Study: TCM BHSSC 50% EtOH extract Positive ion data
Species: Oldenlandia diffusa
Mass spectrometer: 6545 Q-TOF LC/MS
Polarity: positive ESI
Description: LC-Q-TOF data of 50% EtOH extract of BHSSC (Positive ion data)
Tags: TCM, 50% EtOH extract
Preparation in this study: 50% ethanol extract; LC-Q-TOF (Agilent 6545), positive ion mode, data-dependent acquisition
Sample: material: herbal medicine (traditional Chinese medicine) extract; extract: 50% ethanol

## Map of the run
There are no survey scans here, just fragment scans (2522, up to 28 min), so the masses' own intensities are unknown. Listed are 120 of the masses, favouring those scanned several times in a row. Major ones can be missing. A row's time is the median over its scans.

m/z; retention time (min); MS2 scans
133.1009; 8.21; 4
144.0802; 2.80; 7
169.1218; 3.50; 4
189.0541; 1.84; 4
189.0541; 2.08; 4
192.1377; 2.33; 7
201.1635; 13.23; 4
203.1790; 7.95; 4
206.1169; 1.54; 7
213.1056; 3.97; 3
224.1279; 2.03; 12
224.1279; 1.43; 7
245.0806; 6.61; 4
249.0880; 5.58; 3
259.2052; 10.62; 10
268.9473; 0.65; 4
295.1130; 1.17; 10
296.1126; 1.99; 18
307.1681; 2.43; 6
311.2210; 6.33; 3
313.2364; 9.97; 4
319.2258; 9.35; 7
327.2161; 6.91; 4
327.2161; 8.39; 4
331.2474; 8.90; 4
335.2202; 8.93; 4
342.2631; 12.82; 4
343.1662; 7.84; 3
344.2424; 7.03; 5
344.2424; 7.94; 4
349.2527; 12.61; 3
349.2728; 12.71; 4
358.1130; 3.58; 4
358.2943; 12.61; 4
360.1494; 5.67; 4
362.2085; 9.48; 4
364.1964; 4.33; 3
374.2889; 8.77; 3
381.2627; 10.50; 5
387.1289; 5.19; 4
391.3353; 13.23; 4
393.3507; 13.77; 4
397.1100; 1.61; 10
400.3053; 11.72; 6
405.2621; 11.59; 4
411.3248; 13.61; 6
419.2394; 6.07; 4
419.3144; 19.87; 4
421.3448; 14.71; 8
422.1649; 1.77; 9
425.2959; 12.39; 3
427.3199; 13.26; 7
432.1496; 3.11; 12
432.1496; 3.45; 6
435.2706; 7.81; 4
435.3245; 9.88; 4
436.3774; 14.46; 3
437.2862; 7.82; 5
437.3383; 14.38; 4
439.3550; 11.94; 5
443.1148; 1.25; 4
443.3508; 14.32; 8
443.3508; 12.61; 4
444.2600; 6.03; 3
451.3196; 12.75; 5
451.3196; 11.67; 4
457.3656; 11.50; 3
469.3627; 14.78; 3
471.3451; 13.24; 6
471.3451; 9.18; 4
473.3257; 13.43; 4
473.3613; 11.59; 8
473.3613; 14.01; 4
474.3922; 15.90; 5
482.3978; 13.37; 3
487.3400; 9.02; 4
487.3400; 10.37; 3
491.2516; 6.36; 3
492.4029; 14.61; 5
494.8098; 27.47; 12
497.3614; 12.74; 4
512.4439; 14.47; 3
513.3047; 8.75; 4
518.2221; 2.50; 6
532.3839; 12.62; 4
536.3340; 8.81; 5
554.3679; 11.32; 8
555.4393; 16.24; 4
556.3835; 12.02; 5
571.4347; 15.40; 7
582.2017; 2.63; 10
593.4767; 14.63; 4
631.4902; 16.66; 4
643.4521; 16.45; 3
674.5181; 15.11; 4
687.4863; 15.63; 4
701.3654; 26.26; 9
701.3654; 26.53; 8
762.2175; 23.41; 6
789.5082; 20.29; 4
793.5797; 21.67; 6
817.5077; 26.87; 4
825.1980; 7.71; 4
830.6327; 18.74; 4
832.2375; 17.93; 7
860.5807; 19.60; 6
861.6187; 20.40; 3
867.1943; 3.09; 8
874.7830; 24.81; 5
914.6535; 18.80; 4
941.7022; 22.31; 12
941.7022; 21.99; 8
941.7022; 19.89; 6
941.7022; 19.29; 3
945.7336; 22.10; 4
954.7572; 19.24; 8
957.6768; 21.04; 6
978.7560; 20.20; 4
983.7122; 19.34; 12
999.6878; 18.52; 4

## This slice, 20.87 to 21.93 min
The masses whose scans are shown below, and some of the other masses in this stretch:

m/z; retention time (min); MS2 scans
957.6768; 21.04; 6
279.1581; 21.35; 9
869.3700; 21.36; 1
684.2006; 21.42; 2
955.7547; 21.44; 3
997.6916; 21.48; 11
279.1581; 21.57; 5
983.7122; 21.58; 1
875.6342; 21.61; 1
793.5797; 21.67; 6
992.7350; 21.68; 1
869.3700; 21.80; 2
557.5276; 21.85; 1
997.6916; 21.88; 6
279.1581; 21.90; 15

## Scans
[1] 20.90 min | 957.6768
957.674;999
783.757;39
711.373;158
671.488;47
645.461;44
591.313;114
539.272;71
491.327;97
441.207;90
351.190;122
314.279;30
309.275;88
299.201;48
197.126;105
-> Best ion formula, uncertain: C55H98KO10+. Another ion of the same compound would help confirm this.

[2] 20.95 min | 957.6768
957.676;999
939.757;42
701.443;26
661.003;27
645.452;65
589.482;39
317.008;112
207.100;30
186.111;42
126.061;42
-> Best ion formula, uncertain: C55H98KO10+. Another ion of the same compound would help confirm this.

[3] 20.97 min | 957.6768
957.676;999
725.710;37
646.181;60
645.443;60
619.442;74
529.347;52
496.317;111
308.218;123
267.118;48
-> Best ion formula, uncertain: C55H98KO10+.
Annotated peaks:
- 267.118: C21H15+
- 645.443: C37H66KO6+
- 725.710: C50H93O2+
- 957.676: C55H98KO10+ (precursor)

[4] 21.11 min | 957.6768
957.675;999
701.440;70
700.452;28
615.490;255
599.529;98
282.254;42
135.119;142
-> Best ion formula, uncertain: C55H98KO10+.
Annotated peaks:
- 615.490: C41H68KO+
- 701.440: C39H66KO8+
- 957.675: C55H98KO10+ (precursor)

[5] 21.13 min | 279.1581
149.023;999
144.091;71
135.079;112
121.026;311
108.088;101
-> Ion C16H23O4+, likely [M+H]+ of C16H22O4; structure open.
Annotated peaks:
- 135.079: C9H11O+
- 149.023: C8H5O3+
Ranked candidates for C16H22O4 [M+H]+:
- Dibutyl phthalate, CCCCOC(=O)c1ccccc1C(=O)OCCCC, p=0.47
- Diisobutyl phthalate, CC(C)COC(=O)c1ccccc1C(=O)OCC(C)C, p=0.08
- Octyl hydrogen phthalate, CCCCCCCCOC(=O)c1ccccc1C(=O)O, p=0.03
- Butyl isobutyl phthalate, CCCCOC(=O)c1ccccc1C(=O)OCC(C)C, p=0.03
- something else, p=0.39

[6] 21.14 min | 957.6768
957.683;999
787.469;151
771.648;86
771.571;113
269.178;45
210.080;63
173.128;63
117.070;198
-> Best ion formula, uncertain: C55H98KO10+.
Annotated peaks:
- 117.070: C9H9+
- 771.648: C49H87O6+
- 787.469: C43H72KO10+
- 957.683: C55H98KO10+ (precursor)

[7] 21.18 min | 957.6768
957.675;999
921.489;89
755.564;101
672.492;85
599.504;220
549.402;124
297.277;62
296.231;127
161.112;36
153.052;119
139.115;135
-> Best ion formula, uncertain: C55H98KO10+. Another ion of the same compound would help confirm this.
Annotated peaks:
- 297.277: C19H37O2+
- 599.504: C39H67O4+
- 755.564: C43H79O10+
- 957.675: C55H98KO10+ (precursor)

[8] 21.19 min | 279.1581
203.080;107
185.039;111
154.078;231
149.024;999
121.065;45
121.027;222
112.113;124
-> Ion C16H23O4+, likely [M+H]+ of C16H22O4; structure open. Class: Benzene and substituted derivatives.
Annotated peaks:
- 121.027: C7H5O2+
- 121.065: C8H9O+
- 149.024: C8H5O3+
Ranked candidates for C16H22O4 [M+H]+:
- Dibutyl phthalate, CCCCOC(=O)c1ccccc1C(=O)OCCCC, p=0.47
- Diisobutyl phthalate, CC(C)COC(=O)c1ccccc1C(=O)OCC(C)C, p=0.06
- something else, p=0.47

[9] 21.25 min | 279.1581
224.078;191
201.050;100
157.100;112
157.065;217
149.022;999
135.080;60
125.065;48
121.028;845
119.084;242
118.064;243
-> Likely Dibutyl phthalate, CCCCOC(=O)c1ccccc1C(=O)OCCCC or a close isomer (C16H22O4, [M+H]+).
Annotated peaks:
- 119.084: C9H11+
- 121.028: C7H5O2+
- 135.080: C9H11O+
- 149.022: C8H5O3+
- 157.100: C12H13+

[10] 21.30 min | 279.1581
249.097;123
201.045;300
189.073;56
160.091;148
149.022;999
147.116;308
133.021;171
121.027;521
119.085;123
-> Ion C16H23O4+, likely [M+H]+ of C16H22O4; structure open. Class: Benzene and substituted derivatives.
Annotated peaks:
- 119.085: C9H11+
- 121.027: C7H5O2+
- 147.116: C11H15+
- 149.022: C8H5O3+
Ranked candidates for C16H22O4 [M+H]+:
- Dibutyl phthalate, CCCCOC(=O)c1ccccc1C(=O)OCCCC, p=0.47
- Diisobutyl phthalate, CC(C)COC(=O)c1ccccc1C(=O)OCC(C)C, p=0.04
- something else, p=0.49

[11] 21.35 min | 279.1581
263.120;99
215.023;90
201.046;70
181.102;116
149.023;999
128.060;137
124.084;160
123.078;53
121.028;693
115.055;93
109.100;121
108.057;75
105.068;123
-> Ion C16H23O4+, likely [M+H]+ of C16H22O4; structure open. Class: Benzene and substituted derivatives.
Annotated peaks:
- 109.100: C8H13+
- 121.028: C7H5O2+
- 149.023: C8H5O3+

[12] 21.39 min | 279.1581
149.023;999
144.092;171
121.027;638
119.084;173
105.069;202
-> Tentatively Dibutyl phthalate, CCCCOC(=O)c1ccccc1C(=O)OCCCC or a related isomer (C16H22O4, [M+H]+). Class: Benzene and substituted derivatives.
Annotated peaks:
- 105.069: C8H9+
- 119.084: C9H11+
- 121.027: C7H5O2+
- 149.023: C8H5O3+

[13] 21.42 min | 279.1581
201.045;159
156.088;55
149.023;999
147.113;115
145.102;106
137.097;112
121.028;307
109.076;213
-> Ion C16H23O4+, likely [M+H]+ of C16H22O4; structure open. Class: Benzene and substituted derivatives.
Annotated peaks:
- 121.028: C7H5O2+
- 137.097: C9H13O+
- 145.102: C11H13+
- 149.023: C8H5O3+
Ranked candidates for C16H22O4 [M+H]+:
- Dibutyl phthalate, CCCCOC(=O)c1ccccc1C(=O)OCCCC, p=0.47
- Diisobutyl phthalate, CC(C)COC(=O)c1ccccc1C(=O)OCC(C)C, p=0.05
- something else, p=0.48

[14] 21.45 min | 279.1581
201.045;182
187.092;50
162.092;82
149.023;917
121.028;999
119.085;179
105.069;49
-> Likely Dibutyl phthalate, CCCCOC(=O)c1ccccc1C(=O)OCCCC or a close isomer (C16H22O4, [M+H]+). Class: Benzene and substituted derivatives.
Annotated peaks:
- 105.069: C8H9+
- 119.085: C9H11+
- 121.028: C7H5O2+
- 149.023: C8H5O3+

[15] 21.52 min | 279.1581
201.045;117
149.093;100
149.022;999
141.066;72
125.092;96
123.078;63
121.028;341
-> Ion C16H23O4+, likely [M+H]+ of C16H22O4; structure open. Class: Benzene and substituted derivatives.
Annotated peaks:
- 121.028: C7H5O2+
- 149.022: C8H5O3+
Ranked candidates for C16H22O4 [M+H]+:
- Dibutyl phthalate, CCCCOC(=O)c1ccccc1C(=O)OCCCC, p=0.47
- Diisobutyl phthalate, CC(C)COC(=O)c1ccccc1C(=O)OCC(C)C, p=0.07
- something else, p=0.46

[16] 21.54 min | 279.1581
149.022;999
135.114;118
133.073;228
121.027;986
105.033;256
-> Ion C16H23O4+, likely [M+H]+ of C16H22O4; structure open. Class: Benzene and substituted derivatives.
Annotated peaks:
- 105.033: C7H5O+
- 121.027: C7H5O2+
- 149.022: C8H5O3+
Ranked candidates for C16H22O4 [M+H]+:
- Dibutyl phthalate, CCCCOC(=O)c1ccccc1C(=O)OCCCC, p=0.32
- Diisobutyl phthalate, CC(C)COC(=O)c1ccccc1C(=O)OCC(C)C, p=0.11
- 2-Methyl butyl propyl phthalate, CCCOC(=O)c1ccccc1C(=O)OCC(C)CC, p=0.04
- Octyl hydrogen phthalate, CCCCCCCCOC(=O)c1ccccc1C(=O)O, p=0.03
- something else, p=0.50

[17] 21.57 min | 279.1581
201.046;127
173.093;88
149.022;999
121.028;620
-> Tentatively Dibutyl phthalate, CCCCOC(=O)c1ccccc1C(=O)OCCCC or a related isomer (C16H22O4, [M+H]+).
Annotated peaks:
- 121.028: C7H5O2+
- 149.022: C8H5O3+

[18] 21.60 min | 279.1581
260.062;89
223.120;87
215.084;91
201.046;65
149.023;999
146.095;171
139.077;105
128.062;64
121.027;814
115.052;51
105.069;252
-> Ion C16H23O4+, likely [M+H]+ of C16H22O4; structure open.
Annotated peaks:
- 105.069: C8H9+
- 121.027: C7H5O2+
- 149.023: C8H5O3+

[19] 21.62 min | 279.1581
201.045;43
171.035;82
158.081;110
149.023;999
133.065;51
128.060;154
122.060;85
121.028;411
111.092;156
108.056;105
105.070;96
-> Ion C16H23O4+, likely [M+H]+ of C16H22O4; structure open. Class: Benzene and substituted derivatives.
Annotated peaks:
- 105.070: C8H9+
- 121.028: C7H5O2+
- 133.065: C9H9O+
- 149.023: C8H5O3+
Ranked candidates for C16H22O4 [M+H]+:
- Dibutyl phthalate, CCCCOC(=O)c1ccccc1C(=O)OCCCC, p=0.44
- Diisobutyl phthalate, CC(C)COC(=O)c1ccccc1C(=O)OCC(C)C, p=0.03
- something else, p=0.53

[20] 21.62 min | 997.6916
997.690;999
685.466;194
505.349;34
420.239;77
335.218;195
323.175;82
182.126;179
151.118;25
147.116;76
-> Best ion formula, uncertain: C57H98NaO12+.
Annotated peaks:
- 147.116: C11H15+
- 997.690: C57H98NaO12+ (precursor)

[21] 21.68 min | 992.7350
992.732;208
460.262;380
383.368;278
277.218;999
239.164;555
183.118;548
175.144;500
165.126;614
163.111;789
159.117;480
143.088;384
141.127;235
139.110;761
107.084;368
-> Fragments with one fitting formula: 159.117 C12H15+. No confident formula. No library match.

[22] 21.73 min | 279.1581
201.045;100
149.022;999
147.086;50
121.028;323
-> Ion C16H23O4+, likely [M+H]+ of C16H22O4; structure open. Class: Benzene and substituted derivatives.
Annotated peaks:
- 121.028: C7H5O2+
- 149.022: C8H5O3+
Ranked candidates for C16H22O4 [M+H]+:
- Dibutyl phthalate, CCCCOC(=O)c1ccccc1C(=O)OCCCC, p=0.32
- Diisobutyl phthalate, CC(C)COC(=O)c1ccccc1C(=O)OCC(C)C, p=0.08
- something else, p=0.60

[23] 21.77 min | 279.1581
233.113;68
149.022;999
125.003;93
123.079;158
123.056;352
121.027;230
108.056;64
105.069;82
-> Ion C16H23O4+, likely [M+H]+ of C16H22O4; structure open. Class: Benzene and substituted derivatives.
Annotated peaks:
- 105.069: C8H9+
- 121.027: C7H5O2+
- 123.079: C8H11O+
- 149.022: C8H5O3+
Ranked candidates for C16H22O4 [M+H]+:
- Dibutyl phthalate, CCCCOC(=O)c1ccccc1C(=O)OCCCC, p=0.45
- Diisobutyl phthalate, CC(C)COC(=O)c1ccccc1C(=O)OCC(C)C, p=0.04
- something else, p=0.51

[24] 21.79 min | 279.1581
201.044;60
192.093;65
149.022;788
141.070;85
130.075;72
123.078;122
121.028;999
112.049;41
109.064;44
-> Ion C16H23O4+, likely [M+H]+ of C16H22O4; structure open.
Annotated peaks:
- 109.064: C7H9O+
- 121.028: C7H5O2+
- 141.070: C11H9+
- 149.022: C8H5O3+

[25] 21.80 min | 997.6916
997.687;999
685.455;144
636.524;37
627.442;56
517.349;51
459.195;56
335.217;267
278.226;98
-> Best ion formula, uncertain: C57H98NaO12+.
Annotated peaks:
- 335.217: C18H32NaO4+
- 685.455: C37H65O11+
- 997.687: C57H98NaO12+ (precursor)

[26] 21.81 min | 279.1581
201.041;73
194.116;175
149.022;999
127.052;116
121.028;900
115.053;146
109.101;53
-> Likely Dibutyl phthalate, CCCCOC(=O)c1ccccc1C(=O)OCCCC or a close isomer (C16H22O4, [M+H]+). Class: Benzene and substituted derivatives.
Annotated peaks:
- 109.101: C8H13+
- 115.053: C9H7+
- 121.028: C7H5O2+
- 127.052: C10H7+
- 149.022: C8H5O3+

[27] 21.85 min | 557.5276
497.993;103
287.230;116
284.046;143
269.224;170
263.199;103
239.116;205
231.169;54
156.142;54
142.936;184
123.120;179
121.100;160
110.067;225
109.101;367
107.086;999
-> Tentative formulas, best first: C38H69O2+ 0.70; C33H69N2O4+ 0.20. The first would be C38H68O2 as [M+H]+. Assuming C38H69O2+: fragment formulas: 269.224 C20H29+, 263.199 C17H27O2+, 109.101 C8H13+, 107.086 C8H11+. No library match.

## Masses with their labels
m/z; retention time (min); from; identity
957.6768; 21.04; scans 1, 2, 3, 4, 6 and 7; tentatively C55H98KO10+
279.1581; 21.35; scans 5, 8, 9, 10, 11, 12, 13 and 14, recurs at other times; likely Dibutyl phthalate or an isomer, C16H22O4 [M+H]+, usually a lab contaminant (perhaps background, or a peak's tail)
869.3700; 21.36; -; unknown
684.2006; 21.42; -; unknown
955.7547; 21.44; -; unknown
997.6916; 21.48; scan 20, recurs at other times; tentatively C57H98NaO12+ (perhaps background, or a peak's tail)
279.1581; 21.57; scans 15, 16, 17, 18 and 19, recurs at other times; tentatively Dibutyl phthalate or an isomer, C16H22O4 [M+H]+, usually a lab contaminant (perhaps background, or a peak's tail)
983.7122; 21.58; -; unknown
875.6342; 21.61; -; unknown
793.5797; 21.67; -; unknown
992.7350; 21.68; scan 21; unknown
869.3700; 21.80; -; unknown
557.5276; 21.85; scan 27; unknown
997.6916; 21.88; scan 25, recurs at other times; tentatively C57H98NaO12+ (perhaps background, or a peak's tail)
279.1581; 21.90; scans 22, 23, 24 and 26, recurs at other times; likely Dibutyl phthalate or an isomer, C16H22O4 [M+H]+, usually a lab contaminant (perhaps background, or a peak's tail)